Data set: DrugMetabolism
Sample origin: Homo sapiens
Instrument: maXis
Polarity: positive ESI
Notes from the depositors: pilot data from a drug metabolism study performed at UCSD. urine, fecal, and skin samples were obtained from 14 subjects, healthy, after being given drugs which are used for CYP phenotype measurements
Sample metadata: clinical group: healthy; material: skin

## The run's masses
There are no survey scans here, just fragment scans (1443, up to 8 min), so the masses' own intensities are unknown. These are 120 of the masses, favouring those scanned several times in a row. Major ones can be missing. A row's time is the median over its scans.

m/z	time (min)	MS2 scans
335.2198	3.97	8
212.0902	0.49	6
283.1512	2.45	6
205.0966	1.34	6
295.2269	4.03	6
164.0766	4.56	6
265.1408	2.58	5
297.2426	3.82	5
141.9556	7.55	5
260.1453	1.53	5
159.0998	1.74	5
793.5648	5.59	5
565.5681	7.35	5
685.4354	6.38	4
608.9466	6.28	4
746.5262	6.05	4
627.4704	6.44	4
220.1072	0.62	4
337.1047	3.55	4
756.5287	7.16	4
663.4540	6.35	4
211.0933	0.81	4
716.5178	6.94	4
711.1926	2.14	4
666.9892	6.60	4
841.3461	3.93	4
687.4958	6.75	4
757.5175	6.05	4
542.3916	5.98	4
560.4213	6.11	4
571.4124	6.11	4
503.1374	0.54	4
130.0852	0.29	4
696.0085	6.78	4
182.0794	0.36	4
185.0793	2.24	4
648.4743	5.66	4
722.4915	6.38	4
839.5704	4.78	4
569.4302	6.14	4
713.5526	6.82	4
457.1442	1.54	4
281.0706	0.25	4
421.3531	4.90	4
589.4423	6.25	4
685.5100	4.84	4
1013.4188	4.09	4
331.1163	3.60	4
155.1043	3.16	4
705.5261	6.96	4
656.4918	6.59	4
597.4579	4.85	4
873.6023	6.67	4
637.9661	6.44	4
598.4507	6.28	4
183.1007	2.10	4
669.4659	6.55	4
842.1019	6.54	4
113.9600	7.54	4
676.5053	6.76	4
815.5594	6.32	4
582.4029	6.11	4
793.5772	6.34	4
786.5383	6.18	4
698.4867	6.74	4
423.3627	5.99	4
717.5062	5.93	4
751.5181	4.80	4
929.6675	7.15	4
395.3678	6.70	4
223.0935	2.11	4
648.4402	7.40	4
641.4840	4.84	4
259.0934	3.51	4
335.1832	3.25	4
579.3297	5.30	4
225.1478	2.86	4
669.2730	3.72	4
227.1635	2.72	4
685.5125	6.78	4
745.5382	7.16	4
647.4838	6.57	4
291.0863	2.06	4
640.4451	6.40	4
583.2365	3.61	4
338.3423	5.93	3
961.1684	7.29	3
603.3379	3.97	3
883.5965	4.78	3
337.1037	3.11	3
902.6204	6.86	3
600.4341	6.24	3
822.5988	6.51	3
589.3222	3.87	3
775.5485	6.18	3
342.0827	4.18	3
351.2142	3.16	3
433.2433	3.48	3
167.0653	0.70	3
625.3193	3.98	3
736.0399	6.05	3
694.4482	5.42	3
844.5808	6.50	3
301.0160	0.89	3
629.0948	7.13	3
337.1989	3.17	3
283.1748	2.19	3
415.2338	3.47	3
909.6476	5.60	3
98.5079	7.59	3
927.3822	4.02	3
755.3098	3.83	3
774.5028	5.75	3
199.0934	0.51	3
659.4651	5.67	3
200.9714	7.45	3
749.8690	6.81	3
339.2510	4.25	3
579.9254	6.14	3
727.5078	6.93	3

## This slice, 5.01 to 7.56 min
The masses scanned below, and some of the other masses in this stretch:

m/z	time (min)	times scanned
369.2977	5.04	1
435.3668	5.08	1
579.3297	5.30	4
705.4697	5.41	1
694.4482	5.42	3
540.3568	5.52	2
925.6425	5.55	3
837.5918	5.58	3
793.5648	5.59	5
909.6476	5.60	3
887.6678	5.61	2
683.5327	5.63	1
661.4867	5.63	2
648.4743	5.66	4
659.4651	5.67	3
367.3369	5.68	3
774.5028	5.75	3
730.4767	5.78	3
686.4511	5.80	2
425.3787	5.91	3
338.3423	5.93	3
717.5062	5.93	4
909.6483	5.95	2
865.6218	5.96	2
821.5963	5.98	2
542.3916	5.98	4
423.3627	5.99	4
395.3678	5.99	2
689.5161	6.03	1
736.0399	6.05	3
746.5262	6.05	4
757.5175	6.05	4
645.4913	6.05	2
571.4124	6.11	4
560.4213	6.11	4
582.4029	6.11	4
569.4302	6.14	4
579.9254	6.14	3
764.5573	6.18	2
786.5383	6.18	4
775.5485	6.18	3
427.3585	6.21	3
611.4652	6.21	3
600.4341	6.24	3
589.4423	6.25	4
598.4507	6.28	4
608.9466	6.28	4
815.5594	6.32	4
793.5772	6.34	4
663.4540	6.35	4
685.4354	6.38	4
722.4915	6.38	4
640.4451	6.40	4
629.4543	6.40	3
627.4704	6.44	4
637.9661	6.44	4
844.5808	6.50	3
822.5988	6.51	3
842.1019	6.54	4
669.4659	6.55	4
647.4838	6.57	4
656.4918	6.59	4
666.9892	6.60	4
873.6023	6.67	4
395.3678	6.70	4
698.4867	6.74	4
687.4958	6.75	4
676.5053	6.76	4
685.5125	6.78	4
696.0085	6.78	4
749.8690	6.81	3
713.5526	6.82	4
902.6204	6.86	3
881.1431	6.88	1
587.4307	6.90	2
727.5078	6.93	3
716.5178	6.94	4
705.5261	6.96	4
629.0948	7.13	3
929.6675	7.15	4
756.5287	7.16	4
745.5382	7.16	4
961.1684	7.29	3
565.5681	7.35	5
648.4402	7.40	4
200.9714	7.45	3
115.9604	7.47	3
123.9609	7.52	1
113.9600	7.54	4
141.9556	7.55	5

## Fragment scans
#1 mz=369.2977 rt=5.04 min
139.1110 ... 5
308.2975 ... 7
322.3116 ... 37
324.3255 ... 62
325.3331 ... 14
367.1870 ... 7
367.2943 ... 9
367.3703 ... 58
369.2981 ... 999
Tentative composition C22H41O4+. A better scan would help confirm this.

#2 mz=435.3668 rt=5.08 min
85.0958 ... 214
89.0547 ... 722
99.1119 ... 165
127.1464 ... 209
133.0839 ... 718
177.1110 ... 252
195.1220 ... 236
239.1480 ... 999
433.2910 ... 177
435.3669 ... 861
Ion C24H51O6+, likely [M+H]+ of C24H50O6; structure open. A better scan would help confirm this. Confidence 0.86.
Fragment ions: 435.3669 precursor; 239.1480 C10H23O6+; 195.1220 C8H19O5+; 127.1464 C9H19+
Ranked candidates for C24H50O6 [M+H]+: CCCCCCCCCCCCCCOCCOCCOCCOCCOCCO, p=0.40; CCCCCCCCOCCOCCOCCOCCOCCOCCCCCC, p=0.03; CCCCCCCCCCOCCOCCOCCOCCOCCOCCCC, p=0.03; not listed, p=0.54

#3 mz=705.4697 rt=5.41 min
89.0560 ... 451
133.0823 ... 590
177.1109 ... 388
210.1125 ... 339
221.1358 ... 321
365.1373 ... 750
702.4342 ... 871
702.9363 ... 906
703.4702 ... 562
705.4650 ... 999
No formula scored well. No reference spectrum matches.

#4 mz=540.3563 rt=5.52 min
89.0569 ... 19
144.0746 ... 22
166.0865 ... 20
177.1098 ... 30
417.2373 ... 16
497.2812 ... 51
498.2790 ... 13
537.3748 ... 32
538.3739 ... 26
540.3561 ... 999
Low-mass fragments fit 144.0746 C5H10N3O2+. No formula scored well. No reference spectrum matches.

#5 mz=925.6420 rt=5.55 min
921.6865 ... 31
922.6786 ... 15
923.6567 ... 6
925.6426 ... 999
Tentative composition C46H94NaO16+. This ion alone may not settle the call.

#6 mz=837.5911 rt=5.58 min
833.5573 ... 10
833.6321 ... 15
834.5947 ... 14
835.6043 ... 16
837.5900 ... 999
Tentative composition C42H86NaO14+. This ion alone may not settle the call.

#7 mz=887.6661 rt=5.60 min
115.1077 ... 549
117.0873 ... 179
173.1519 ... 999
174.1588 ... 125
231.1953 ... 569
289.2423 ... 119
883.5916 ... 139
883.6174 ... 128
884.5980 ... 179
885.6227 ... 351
Tentative composition C46H95O15+.

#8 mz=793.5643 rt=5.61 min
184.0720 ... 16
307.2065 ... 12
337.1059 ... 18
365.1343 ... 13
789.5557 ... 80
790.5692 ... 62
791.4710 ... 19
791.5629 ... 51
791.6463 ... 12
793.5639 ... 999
Tentative composition C44H83NaO8P+. This ion alone may not settle the call.

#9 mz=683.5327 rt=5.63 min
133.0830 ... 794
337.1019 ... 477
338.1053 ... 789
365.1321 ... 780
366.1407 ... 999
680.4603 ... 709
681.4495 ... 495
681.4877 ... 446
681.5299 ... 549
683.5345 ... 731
Tentative composition C36H75O11+. A better scan would help confirm this. Much of the strong signal is not assigned to this ion.

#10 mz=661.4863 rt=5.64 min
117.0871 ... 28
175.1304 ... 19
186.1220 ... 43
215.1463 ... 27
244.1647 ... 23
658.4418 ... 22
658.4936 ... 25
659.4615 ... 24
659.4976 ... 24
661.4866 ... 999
Ion formula C34H70NaO10+; adduct and structure open. This ion alone may not settle the call.

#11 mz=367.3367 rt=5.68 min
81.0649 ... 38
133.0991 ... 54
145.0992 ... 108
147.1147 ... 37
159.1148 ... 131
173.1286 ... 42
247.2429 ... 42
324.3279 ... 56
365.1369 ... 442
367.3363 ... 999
Tentative composition C27H43+.

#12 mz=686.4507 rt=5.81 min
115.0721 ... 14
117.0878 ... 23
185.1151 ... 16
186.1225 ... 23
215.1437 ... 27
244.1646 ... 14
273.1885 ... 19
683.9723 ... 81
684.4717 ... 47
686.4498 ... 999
No formula scored well. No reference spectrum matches.

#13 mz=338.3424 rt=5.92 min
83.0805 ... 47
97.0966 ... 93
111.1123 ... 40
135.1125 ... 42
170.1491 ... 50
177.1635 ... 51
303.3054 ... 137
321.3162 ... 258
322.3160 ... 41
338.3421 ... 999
Ion formula C22H44NO+; adduct and structure open. A better scan would help confirm this.

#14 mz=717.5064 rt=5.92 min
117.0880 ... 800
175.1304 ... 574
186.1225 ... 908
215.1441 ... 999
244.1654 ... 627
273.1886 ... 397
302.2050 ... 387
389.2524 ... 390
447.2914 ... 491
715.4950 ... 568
No formula scored well. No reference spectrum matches.

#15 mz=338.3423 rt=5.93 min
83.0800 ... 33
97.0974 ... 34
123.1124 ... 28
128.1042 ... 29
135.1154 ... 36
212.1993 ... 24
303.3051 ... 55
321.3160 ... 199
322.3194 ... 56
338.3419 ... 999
Ion C22H44NO+, likely [M+H]+ of C22H43NO; structure open. A better scan would help confirm this. Confidence 0.93.
Fragment ions: 338.3419 precursor; 321.3160 C22H41O+; 303.3051 C22H39+; 212.1993 C13H26NO+; 135.1154 C10H15+

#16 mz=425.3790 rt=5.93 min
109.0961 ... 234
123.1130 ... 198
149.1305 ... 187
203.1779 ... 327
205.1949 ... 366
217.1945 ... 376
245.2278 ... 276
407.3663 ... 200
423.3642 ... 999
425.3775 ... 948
Ion formula C30H49O+; adduct and structure open. Confidence 1.00.
Fragment ions: 425.3775 precursor; 407.3663 C30H47+; 245.2278 C18H29+; 217.1945 C16H25+; 205.1949 C15H25+; 203.1779 C15H23+; 149.1305 C11H17+

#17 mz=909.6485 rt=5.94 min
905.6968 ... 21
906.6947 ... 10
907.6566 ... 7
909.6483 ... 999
Tentative composition C46H94NaO15+. This ion alone may not settle the call.

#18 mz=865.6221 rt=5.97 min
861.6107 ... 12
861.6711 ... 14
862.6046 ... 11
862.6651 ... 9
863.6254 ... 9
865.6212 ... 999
Tentative composition C44H90NaO14+. This ion alone may not settle the call.

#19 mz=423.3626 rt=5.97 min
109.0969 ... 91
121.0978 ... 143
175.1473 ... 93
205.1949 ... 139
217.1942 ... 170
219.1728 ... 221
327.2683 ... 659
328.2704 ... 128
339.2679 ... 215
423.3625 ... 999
Ion C30H47O+, likely [M+H]+ of C30H46O; structure open. Confidence 0.85.
Fragment ions: 423.3625 precursor; 339.2679 C24H35O+; 327.2683 C23H35O+; 219.1728 C15H23O+; 217.1942 C16H25+; 205.1949 C15H25+; 175.1473 C13H19+

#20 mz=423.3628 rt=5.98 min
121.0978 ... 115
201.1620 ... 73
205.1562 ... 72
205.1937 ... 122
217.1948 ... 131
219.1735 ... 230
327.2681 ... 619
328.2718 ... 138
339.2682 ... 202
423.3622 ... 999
Ion C30H47O+, likely [M+H]+ of C30H46O; structure open. Confidence 0.85.
Fragment ions: 423.3622 precursor; 339.2682 C24H35O+; 327.2681 C23H35O+; 219.1735 C15H23O+; 217.1948 C16H25+; 205.1937 C15H25+; 205.1562 C14H21O+; 201.1620 C15H21+

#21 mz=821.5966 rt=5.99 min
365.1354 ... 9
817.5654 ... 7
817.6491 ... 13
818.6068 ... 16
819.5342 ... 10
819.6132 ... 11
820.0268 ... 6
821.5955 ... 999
Tentative composition C42H86NaO13+. This ion alone may not settle the call.

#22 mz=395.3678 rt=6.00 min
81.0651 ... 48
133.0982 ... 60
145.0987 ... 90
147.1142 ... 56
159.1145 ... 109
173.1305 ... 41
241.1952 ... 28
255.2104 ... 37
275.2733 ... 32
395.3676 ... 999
Tentative composition C29H47+. Confidence 0.88. Likely class: Steroids and steroid derivatives.
Fragment ions: 395.3676 precursor; 275.2733 C20H35+; 255.2104 C19H27+; 241.1952 C18H25+; 173.1305 C13H17+; 159.1145 C12H15+
Ranked candidates: Ikshusterol, CCC(CCC(C)C1CCC2C3C(O)C=C4CC(O)CCC4(C)C3CCC12C)C(C)C as [M+H-2H2O]+, p=0.19; Stigmast-4-ene-3,6-diol, CCC(CCC(C)C1CCC2C3CC(O)C4=CC(O)CCC4(C)C3CCC12C)C(C)C as [M+H-2H2O]+, p=0.04; CCC(CCC(C)C1CCC2C3C=CC4=CC=CCC4(C)C3CCC12C)C(C)C as [M+H]+, p=0.04; not listed, p=0.73

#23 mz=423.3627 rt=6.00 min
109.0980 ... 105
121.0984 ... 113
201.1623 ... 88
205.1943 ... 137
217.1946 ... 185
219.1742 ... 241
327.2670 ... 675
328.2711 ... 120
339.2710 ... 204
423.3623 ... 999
Ion C30H47O+, likely [M+H]+ of C30H46O; structure open. Confidence 0.84.
Fragment ions: 423.3623 precursor; 327.2670 C23H35O+; 219.1742 C15H23O+; 217.1946 C16H25+; 205.1943 C15H25+; 201.1623 C15H21+

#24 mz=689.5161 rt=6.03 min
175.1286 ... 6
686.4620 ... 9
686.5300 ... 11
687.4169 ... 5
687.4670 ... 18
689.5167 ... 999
Tentative composition C36H74NaO10+. This ion alone may not settle the call.

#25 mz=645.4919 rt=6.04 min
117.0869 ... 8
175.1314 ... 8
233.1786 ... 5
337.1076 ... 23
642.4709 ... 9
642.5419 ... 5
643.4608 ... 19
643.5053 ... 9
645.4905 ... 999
Ion formula C34H70NaO9+; adduct and structure open. This ion alone may not settle the call.

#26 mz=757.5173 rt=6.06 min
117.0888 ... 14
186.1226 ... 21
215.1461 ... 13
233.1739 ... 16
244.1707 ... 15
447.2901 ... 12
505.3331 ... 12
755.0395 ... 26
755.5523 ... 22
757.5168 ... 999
No formula scored well. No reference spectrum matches.

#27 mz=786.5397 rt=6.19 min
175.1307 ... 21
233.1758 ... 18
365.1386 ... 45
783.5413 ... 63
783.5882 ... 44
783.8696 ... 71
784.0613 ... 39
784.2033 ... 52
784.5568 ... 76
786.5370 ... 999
Tentative composition C46H77NO7P+. This ion alone may not settle the call.

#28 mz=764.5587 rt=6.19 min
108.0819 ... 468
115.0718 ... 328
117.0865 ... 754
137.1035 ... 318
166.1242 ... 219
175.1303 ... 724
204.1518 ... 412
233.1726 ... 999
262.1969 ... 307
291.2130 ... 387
A weak lead: HexCer 36:2;O3, C42H79NO9, [M+Na]+. This ion alone may not settle the call. Confidence 0.60.
Fragment ions: 291.2130 C15H31O5+; 233.1726 C12H25O4+; 175.1303 C9H19O3+; 108.0819 C7H10N+

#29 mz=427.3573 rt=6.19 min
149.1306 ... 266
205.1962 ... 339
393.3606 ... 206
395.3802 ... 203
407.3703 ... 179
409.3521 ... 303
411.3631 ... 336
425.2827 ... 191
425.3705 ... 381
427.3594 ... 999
Tentative composition C29H47O2+.

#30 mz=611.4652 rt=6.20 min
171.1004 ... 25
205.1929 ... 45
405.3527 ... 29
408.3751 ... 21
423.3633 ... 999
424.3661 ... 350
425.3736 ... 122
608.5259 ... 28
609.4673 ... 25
Ion C39H63O5+, likely [M+H]+ of C39H62O5; structure open. Confidence 0.88. Likely class: Prenol lipids.
Fragment ions: 425.3736 C30H49O+; 423.3633 C30H47O+; 205.1929 C15H25+

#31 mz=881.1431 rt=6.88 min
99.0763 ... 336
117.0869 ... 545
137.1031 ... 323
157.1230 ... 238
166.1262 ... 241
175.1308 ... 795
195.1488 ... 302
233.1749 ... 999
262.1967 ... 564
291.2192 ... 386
Low-mass fragments fit 157.1230 C9H17O2+. No formula scored well. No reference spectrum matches.

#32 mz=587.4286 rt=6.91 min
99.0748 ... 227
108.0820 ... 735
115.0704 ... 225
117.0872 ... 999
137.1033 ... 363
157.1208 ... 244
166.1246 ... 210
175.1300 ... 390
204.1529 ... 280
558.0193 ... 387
Low-mass fragments fit 108.0820 C7H10N+. No formula scored well. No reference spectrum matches.

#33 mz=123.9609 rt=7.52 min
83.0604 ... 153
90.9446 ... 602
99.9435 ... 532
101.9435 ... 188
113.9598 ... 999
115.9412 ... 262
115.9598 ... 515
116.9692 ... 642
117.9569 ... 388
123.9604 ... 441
Likely inorganic or metal-containing ion. Confidence 0.80.

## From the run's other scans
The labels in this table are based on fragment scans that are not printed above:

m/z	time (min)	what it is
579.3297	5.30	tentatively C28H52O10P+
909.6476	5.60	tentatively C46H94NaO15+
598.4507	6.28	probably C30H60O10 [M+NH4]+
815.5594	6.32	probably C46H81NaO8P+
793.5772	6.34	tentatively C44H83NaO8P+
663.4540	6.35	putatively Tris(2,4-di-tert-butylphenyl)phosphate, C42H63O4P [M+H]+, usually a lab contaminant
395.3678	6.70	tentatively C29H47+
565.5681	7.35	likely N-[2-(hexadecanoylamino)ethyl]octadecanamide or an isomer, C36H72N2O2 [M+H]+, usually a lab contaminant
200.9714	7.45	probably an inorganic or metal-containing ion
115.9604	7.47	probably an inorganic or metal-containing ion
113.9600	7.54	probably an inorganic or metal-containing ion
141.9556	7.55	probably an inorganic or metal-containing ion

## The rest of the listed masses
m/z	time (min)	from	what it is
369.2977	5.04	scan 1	tentatively C22H41O4+
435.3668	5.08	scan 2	probably C24H50O6 [M+H]+
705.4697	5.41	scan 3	unknown
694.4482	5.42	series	likely an ethoxylated polymer, one of a series with steps of C2H4O
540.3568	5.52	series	likely an ethoxylated polymer, one of a series with steps of C2H4O
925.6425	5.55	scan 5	tentatively C46H94NaO16+
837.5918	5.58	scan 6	tentatively C42H86NaO14+
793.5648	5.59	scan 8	tentatively C44H83NaO8P+
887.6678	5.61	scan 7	tentatively C46H95O15+
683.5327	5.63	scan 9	tentatively C36H75O11+ (the spectrum may be mixed)
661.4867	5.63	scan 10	probably C34H70NaO10+, in a PEG-type series, so probably a contaminant
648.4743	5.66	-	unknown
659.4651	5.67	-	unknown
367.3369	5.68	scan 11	tentatively C27H43+
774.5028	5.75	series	likely an ethoxylated polymer, one of a series with steps of C2H4O
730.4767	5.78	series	likely an ethoxylated polymer, one of a series with steps of C2H4O
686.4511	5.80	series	likely an ethoxylated polymer, one of a series with steps of C2H4O
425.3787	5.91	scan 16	C30H49O+
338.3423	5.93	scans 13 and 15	probably C22H43NO [M+H]+
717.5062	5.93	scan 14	unknown
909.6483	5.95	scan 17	tentatively C46H94NaO15+
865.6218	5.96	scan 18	tentatively C44H90NaO14+
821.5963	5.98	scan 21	tentatively C42H86NaO13+
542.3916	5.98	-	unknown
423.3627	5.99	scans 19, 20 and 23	probably C30H46O [M+H]+
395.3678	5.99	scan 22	tentatively C29H47+
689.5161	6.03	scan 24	tentatively C36H74NaO10+
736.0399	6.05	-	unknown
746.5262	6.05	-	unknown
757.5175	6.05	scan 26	unknown
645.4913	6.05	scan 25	probably C34H70NaO9+
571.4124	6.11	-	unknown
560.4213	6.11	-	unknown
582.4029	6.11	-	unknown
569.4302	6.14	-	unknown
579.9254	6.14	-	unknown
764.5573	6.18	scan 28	tentatively HexCer 36:2;O3, C42H79NO9 [M+Na]+
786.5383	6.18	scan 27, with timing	tentatively C46H77NO7P+, though it may just be [M+2Na-H]+ of the molecule that gives 764.5573 (tentatively HexCer 36:2;O3)
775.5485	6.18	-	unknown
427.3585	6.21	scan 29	tentatively C29H47O2+
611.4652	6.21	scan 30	probably C39H62O5 [M+H]+
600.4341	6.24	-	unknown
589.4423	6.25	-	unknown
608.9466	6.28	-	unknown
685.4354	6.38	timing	probably [M+Na]+ of the molecule that gives 663.4540 (putatively Tris(2,4-di-tert-butylphenyl)phosphate), usually a lab contaminant
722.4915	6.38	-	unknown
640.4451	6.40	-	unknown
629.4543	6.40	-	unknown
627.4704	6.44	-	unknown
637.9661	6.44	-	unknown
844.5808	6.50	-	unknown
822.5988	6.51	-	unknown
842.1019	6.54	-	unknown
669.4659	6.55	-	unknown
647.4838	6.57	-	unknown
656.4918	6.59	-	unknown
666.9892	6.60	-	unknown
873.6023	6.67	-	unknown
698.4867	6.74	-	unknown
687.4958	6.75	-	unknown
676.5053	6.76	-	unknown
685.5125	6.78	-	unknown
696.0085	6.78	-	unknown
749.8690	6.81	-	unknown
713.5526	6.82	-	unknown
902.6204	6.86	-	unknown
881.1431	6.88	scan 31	unknown
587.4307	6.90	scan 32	unknown
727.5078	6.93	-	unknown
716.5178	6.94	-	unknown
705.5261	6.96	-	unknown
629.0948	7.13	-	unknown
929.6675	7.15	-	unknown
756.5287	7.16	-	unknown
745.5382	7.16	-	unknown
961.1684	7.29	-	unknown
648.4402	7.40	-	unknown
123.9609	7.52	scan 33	probably an inorganic or metal-containing ion

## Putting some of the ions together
- At 6.35 min, 2 masses probably come from one molecule, putatively Tris(2,4-di-tert-butylphenyl)phosphate (C42H63O4P), usually a lab contaminant: 663.4540 [M+H]+ and 685.4354 [M+Na]+.